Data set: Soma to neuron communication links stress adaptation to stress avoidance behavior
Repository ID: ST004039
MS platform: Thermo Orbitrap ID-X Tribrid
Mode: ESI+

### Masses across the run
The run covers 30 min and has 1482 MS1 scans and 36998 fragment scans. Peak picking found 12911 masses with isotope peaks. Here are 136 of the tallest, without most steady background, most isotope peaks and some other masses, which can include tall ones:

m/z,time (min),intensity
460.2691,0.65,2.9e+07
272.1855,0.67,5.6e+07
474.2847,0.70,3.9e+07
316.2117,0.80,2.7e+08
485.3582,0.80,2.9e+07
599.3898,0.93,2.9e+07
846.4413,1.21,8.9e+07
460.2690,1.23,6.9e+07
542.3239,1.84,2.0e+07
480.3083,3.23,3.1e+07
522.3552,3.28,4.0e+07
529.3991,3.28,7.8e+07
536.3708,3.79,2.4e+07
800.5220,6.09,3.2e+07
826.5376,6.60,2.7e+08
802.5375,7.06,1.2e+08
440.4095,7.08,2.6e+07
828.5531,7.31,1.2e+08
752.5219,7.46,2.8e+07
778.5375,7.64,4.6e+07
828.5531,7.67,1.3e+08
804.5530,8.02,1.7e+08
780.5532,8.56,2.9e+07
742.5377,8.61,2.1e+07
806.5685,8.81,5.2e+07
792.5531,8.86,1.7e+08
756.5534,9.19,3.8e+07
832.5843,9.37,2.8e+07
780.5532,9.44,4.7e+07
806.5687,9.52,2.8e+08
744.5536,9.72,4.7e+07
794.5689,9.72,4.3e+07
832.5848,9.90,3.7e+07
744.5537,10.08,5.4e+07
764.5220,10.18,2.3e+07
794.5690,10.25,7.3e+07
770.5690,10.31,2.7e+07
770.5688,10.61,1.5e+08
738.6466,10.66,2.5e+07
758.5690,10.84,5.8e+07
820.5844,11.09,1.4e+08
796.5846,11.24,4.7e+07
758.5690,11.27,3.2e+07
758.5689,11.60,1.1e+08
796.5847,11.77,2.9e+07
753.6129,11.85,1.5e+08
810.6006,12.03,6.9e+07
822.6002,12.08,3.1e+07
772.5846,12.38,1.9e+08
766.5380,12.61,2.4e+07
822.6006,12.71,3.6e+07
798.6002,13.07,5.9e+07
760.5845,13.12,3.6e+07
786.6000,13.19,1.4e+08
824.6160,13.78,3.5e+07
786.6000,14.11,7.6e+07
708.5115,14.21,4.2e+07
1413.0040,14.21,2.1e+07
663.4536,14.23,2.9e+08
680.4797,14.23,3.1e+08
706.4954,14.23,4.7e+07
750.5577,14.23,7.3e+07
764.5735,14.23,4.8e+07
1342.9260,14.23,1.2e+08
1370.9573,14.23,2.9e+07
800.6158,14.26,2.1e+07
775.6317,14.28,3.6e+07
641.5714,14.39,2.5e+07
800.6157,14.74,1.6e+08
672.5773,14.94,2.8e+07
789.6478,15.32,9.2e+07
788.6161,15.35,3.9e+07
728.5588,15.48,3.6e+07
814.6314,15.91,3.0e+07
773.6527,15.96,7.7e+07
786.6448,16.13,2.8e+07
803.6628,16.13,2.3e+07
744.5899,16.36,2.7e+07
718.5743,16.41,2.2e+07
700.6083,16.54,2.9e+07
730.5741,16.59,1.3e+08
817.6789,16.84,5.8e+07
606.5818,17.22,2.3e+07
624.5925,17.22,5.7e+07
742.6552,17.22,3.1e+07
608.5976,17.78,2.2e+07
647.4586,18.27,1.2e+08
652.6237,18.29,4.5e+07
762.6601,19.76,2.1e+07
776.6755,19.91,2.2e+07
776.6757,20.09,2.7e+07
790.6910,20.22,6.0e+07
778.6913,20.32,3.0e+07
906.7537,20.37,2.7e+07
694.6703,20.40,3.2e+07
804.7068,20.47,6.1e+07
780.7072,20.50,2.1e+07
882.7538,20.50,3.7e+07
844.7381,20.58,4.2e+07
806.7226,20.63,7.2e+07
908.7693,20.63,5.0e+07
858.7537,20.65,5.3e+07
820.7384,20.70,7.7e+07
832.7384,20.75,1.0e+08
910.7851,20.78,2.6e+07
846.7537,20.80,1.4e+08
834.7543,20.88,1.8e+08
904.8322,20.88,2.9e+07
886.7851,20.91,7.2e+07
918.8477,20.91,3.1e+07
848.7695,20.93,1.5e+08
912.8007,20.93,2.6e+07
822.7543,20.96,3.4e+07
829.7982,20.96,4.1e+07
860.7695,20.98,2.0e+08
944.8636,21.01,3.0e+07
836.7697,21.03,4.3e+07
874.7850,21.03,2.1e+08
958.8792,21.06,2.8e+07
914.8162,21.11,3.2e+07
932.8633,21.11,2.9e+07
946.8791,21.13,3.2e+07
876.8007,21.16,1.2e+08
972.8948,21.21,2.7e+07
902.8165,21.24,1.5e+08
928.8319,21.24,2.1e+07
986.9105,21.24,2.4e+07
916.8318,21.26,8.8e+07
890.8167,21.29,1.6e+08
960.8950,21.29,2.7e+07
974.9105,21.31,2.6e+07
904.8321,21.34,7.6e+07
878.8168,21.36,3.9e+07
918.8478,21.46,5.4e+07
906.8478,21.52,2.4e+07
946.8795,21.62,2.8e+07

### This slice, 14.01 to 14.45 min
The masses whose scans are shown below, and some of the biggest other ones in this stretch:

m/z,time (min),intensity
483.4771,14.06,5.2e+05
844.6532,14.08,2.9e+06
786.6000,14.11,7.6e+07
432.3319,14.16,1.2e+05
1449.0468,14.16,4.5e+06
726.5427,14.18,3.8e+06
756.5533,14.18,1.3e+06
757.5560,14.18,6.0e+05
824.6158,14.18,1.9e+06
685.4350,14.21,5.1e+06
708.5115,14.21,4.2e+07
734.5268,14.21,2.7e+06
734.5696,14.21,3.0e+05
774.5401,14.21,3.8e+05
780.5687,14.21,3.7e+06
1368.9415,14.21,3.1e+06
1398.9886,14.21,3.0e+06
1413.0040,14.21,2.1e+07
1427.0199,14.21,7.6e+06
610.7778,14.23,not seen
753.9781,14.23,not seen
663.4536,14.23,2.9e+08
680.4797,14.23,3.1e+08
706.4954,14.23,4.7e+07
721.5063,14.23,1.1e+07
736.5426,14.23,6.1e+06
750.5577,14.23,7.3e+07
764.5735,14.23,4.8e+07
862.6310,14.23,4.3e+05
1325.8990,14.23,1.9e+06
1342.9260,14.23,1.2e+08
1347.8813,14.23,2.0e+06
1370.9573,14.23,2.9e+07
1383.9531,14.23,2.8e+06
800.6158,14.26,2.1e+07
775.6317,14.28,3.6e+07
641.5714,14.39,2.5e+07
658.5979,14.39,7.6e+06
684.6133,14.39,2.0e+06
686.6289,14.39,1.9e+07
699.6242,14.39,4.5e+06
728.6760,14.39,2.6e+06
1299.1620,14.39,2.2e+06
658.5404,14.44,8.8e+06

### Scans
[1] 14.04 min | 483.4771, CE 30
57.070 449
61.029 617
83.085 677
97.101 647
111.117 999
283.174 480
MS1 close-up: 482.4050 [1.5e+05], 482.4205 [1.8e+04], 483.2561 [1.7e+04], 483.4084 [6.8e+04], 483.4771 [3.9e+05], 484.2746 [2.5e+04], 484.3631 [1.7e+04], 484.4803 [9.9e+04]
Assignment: Ion C31H63O3+, likely [M+H]+ of C31H62O3; structure open. (p = 0.81).
Chance of each structure for C31H62O3 [M+H]+:
- CC(=O)OCCCCCCCCCCCCCCCCCCCCCCCCCCCCCO (in silico) 14%
- 3-hydroxy-2,4-dimethylheptacosyl acetate, CCCCCCCCCCCCCCCCCCCCCCCC(C)C(O)C(C)COC(C)=O 4%
- something else 82%
Fragment ions:
- 57.070 C4H9+
- 61.029 C2H5O2+
- 83.085 C6H11+
- 97.101 C7H13+
- 111.117 C8H15+

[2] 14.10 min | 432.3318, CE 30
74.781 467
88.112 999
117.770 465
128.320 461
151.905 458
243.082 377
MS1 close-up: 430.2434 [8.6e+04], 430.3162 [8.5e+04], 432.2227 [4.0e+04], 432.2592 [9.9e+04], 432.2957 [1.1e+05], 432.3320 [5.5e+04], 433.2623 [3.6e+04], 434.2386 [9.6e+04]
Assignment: Best ion formula, uncertain: C23H46NO6+. Some main peaks are unassigned, so the spectrum may be mixed. The spectrum may be mixed.

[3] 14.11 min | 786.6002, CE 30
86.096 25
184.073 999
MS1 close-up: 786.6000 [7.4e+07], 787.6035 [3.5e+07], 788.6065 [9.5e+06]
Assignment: The ion is C44H85NO8P+. (p = 1.00). Likely class: Glycerophospholipids.
Fragment ions:
- 184.073 C5H15NO4P+

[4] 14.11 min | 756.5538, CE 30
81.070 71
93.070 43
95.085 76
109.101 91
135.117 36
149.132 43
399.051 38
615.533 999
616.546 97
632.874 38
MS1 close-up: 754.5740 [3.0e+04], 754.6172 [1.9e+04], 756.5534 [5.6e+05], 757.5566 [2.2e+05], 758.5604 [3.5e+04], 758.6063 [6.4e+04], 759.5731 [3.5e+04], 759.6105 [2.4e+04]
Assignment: Level 3: PE 37:3 | C42H78NO8P | [M+H]+.
Fragment ions:
- 81.070 C6H9+
- 93.070 C7H9+
- 95.085 C7H11+
- 109.101 C8H13+
- 149.132 C11H17+
- 615.533 C40H71O4+ loss of C2H8NO4P

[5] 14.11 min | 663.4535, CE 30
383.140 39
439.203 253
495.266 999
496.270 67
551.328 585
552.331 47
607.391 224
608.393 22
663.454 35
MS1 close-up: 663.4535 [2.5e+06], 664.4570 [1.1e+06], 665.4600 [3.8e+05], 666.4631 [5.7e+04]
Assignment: Neutral formula C42H63O4P ([M+H]+); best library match Tris(2,4-di-tert-butylphenyl)phosphate, SMILES CC(C)(C)c1ccc(OP(=O)(Oc2ccc(C(C)(C)C)cc2C(C)(C)C)Oc2ccc(C(C)(C)C)cc2C(C)(C)C)c(C(C)(C)C)c1. Belongs to Organic acids and derivatives / Organic phosphoric acids and derivatives.
Fragment ions:
- 383.140 C22H24O4P+
- 439.203 C26H32O4P+
- 495.266 C30H40O4P+ loss of C12H24
- 551.328 C34H48O4P+ loss of C8H16
- 607.391 C38H56O4P+ loss of C4H8
- 663.454 precursor

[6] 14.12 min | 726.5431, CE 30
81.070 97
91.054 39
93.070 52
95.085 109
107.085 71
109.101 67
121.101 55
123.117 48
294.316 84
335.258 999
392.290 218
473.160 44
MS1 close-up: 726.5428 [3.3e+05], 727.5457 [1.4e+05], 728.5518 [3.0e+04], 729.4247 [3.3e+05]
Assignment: The ion is C41H77NO7P+. (p = 0.98). Likely class: Glycerophospholipids.
Fragment ions:
- 81.070 C6H9+
- 93.070 C7H9+
- 95.085 C7H11+
- 107.085 C8H11+
- 109.101 C8H13+
- 121.101 C9H13+
- 123.117 C9H15+
- 335.258 C21H35O3+

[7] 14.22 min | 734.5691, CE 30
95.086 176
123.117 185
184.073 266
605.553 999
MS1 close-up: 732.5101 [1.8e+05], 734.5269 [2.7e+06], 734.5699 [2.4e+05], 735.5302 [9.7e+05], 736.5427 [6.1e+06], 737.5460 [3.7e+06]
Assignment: The ion is C40H81NO8P+. The spectrum may be mixed.

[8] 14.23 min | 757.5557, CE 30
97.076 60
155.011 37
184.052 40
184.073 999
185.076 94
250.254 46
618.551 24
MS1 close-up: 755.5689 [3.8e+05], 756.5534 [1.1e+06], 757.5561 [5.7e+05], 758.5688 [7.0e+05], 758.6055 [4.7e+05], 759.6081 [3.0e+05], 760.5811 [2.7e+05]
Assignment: The ion is C42H79NO8P+. (p = 0.96) Likely class: Glycerophospholipids. What was isolated is the M+1 isotope of that ion.

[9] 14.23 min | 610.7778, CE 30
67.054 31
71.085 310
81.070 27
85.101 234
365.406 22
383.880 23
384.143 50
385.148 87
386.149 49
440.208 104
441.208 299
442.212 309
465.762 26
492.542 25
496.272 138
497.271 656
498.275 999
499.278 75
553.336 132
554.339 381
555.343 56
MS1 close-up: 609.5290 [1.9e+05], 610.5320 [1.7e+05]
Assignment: Low-mass fragments fit 85.101 C6H13+, 71.085 C5H11+.

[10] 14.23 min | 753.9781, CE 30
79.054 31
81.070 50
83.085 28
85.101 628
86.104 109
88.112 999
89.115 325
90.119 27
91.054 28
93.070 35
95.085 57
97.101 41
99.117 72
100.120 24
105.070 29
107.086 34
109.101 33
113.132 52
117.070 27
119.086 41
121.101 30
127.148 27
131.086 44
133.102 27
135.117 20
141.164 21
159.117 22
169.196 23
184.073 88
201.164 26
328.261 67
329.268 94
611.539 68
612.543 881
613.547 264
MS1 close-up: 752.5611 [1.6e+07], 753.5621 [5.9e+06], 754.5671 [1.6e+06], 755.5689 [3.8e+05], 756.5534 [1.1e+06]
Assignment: Low-mass fragments fit 113.132 C8H17+, 99.117 C7H15+, 95.085 C7H11+, 88.112 C5H14N+, 85.101 C6H13+, 81.070 C6H9+.

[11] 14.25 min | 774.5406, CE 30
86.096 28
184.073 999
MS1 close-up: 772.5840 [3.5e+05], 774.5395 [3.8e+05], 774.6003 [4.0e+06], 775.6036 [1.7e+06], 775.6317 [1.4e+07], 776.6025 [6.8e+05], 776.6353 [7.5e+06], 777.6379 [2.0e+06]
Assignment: Best ion formula, uncertain: C43H78NNaO7P+. Another ion of the same compound would help confirm this. (p = 0.71) The spectrum may be mixed.

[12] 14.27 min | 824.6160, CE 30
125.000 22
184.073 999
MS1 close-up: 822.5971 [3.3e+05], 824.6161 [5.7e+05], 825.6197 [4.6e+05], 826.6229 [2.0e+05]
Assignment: Ion C47H87NO8P+, likely [M+H]+ of C47H86NO8P; structure open. (p = 1.00). Likely class: Glycerophospholipids.
Fragment ions:
- 184.073 C5H15NO4P+

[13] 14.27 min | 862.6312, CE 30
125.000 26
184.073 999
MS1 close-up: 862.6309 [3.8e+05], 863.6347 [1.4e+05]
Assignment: Level 3: PC 42:6 | C50H88NO8P | [M+H]+.
Fragment ions:
- 184.073 C5H15NO4P+

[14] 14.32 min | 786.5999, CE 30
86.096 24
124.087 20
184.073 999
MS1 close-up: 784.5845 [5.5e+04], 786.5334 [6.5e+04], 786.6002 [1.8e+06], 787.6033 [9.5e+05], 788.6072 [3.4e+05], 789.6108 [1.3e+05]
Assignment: The ion is C44H85NO8P+. (p = 1.00). Likely class: Glycerophospholipids.
Fragment ions:
- 184.073 C5H15NO4P+

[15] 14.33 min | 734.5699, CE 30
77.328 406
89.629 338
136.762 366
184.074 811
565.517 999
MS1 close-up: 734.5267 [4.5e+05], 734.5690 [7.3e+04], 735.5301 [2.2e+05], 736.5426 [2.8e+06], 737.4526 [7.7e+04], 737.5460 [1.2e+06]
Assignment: The ion is C40H81NO8P+. A better scan would help confirm this. The spectrum may be mixed.

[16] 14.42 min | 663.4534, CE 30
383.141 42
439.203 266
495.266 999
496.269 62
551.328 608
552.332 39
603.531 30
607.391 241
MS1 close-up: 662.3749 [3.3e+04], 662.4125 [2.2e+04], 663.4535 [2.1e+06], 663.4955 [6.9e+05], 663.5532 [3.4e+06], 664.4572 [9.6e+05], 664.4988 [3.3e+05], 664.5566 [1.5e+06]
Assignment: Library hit: Tris(2,4-di-tert-butylphenyl)phosphate; C42H63O4P; [M+H]+; CC(C)(C)c1cc(C(C)(C)C)ccc1OP(=O)(Oc1ccc(C(C)(C)C)cc1C(C)(C)C)Oc1ccc(C(C)(C)C)cc1C(C)(C)C. Class: Organic acids and derivatives > Organic phosphoric acids and derivatives.
Fragment ions:
- 439.203 C26H32O4P+
- 495.266 C30H40O4P+ loss of C12H24
- 551.328 C34H48O4P+ loss of C8H16
- 607.391 C38H56O4P+ loss of C4H8

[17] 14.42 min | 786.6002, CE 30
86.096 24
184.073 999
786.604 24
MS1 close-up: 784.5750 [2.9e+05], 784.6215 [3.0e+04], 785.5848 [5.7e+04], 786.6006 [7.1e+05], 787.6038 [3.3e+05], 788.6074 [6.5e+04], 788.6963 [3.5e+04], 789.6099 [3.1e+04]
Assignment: The ion is C44H85NO8P+. (p = 1.00). Likely class: Glycerophospholipids.
Fragment ions:
- 184.073 C5H15NO4P+
- 786.604 precursor

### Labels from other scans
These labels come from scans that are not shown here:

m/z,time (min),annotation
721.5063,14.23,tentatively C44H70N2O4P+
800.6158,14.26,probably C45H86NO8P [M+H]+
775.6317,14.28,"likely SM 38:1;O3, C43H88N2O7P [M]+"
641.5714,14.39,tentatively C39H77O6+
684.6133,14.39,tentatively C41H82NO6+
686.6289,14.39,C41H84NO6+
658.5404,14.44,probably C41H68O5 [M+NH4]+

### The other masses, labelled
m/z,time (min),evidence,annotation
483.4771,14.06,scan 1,probably C31H62O3 [M+H]+
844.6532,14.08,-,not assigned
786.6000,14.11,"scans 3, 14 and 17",C44H85NO8P+
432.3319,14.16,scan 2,tentatively C23H46NO6+ (the spectrum may be mixed)
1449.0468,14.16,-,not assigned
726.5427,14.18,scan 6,C41H77NO7P+
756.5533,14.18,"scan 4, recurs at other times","PE 37:3, C42H78NO8P [M+H]+ (perhaps background, or a peak's tail)"
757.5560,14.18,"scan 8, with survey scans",probably an isotope peak of 756.5533
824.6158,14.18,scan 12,probably C47H86NO8P [M+H]+
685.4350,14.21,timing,"probably [M+Na]+ of the molecule that gives 663.4536 (putatively Tris(2,4-di-tert-butylphenyl)phosphate), usually a lab contaminant"
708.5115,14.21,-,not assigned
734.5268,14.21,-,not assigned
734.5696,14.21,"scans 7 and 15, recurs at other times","probably C40H81NO8P+ (the spectrum may be mixed) (perhaps background, or a peak's tail)"
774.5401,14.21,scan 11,tentatively C43H78NNaO7P+ (the spectrum may be mixed)
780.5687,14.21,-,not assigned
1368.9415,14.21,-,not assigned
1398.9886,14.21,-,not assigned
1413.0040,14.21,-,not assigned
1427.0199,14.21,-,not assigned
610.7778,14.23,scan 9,not assigned
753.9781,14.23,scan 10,not assigned
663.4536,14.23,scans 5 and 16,"putatively Tris(2,4-di-tert-butylphenyl)phosphate, C42H63O4P [M+H]+, usually a lab contaminant"
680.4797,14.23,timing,"probably [M+NH4]+ of the molecule that gives 663.4536 (putatively Tris(2,4-di-tert-butylphenyl)phosphate), usually a lab contaminant"
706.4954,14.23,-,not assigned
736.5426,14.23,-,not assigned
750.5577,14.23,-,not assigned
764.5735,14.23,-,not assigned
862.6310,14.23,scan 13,"PC 42:6, C50H88NO8P [M+H]+"
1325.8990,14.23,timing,"probably [2M+H]+ of the molecule that gives 663.4536 (putatively Tris(2,4-di-tert-butylphenyl)phosphate), usually a lab contaminant"
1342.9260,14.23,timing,"probably [2M+NH4]+ of the molecule that gives 663.4536 (putatively Tris(2,4-di-tert-butylphenyl)phosphate), usually a lab contaminant"
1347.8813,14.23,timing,"probably [2M+Na]+ of the molecule that gives 663.4536 (putatively Tris(2,4-di-tert-butylphenyl)phosphate), usually a lab contaminant"
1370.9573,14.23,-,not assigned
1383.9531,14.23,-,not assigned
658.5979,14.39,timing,probably [M+NH4]+ of the molecule that gives 641.5714 (tentatively C39H76O6)
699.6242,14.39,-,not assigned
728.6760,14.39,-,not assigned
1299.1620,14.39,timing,probably [2M+NH4]+ of the molecule that gives 641.5714 (tentatively C39H76O6)

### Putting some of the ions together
- At 14.23 min, 6 masses probably come from one molecule, putatively Tris(2,4-di-tert-butylphenyl)phosphate (C42H63O4P), usually a lab contaminant: 663.4536 [M+H]+, 685.4350 [M+Na]+, 680.4797 [M+NH4]+, 1325.8990 [2M+H]+, 1347.8813 [2M+Na]+ and 1342.9260 [2M+NH4]+.
- At 14.39 min, 3 masses probably come from one molecule, C39H76O6: 641.5714 [M+H]+, 658.5979 [M+NH4]+ and 1299.1620 [2M+NH4]+.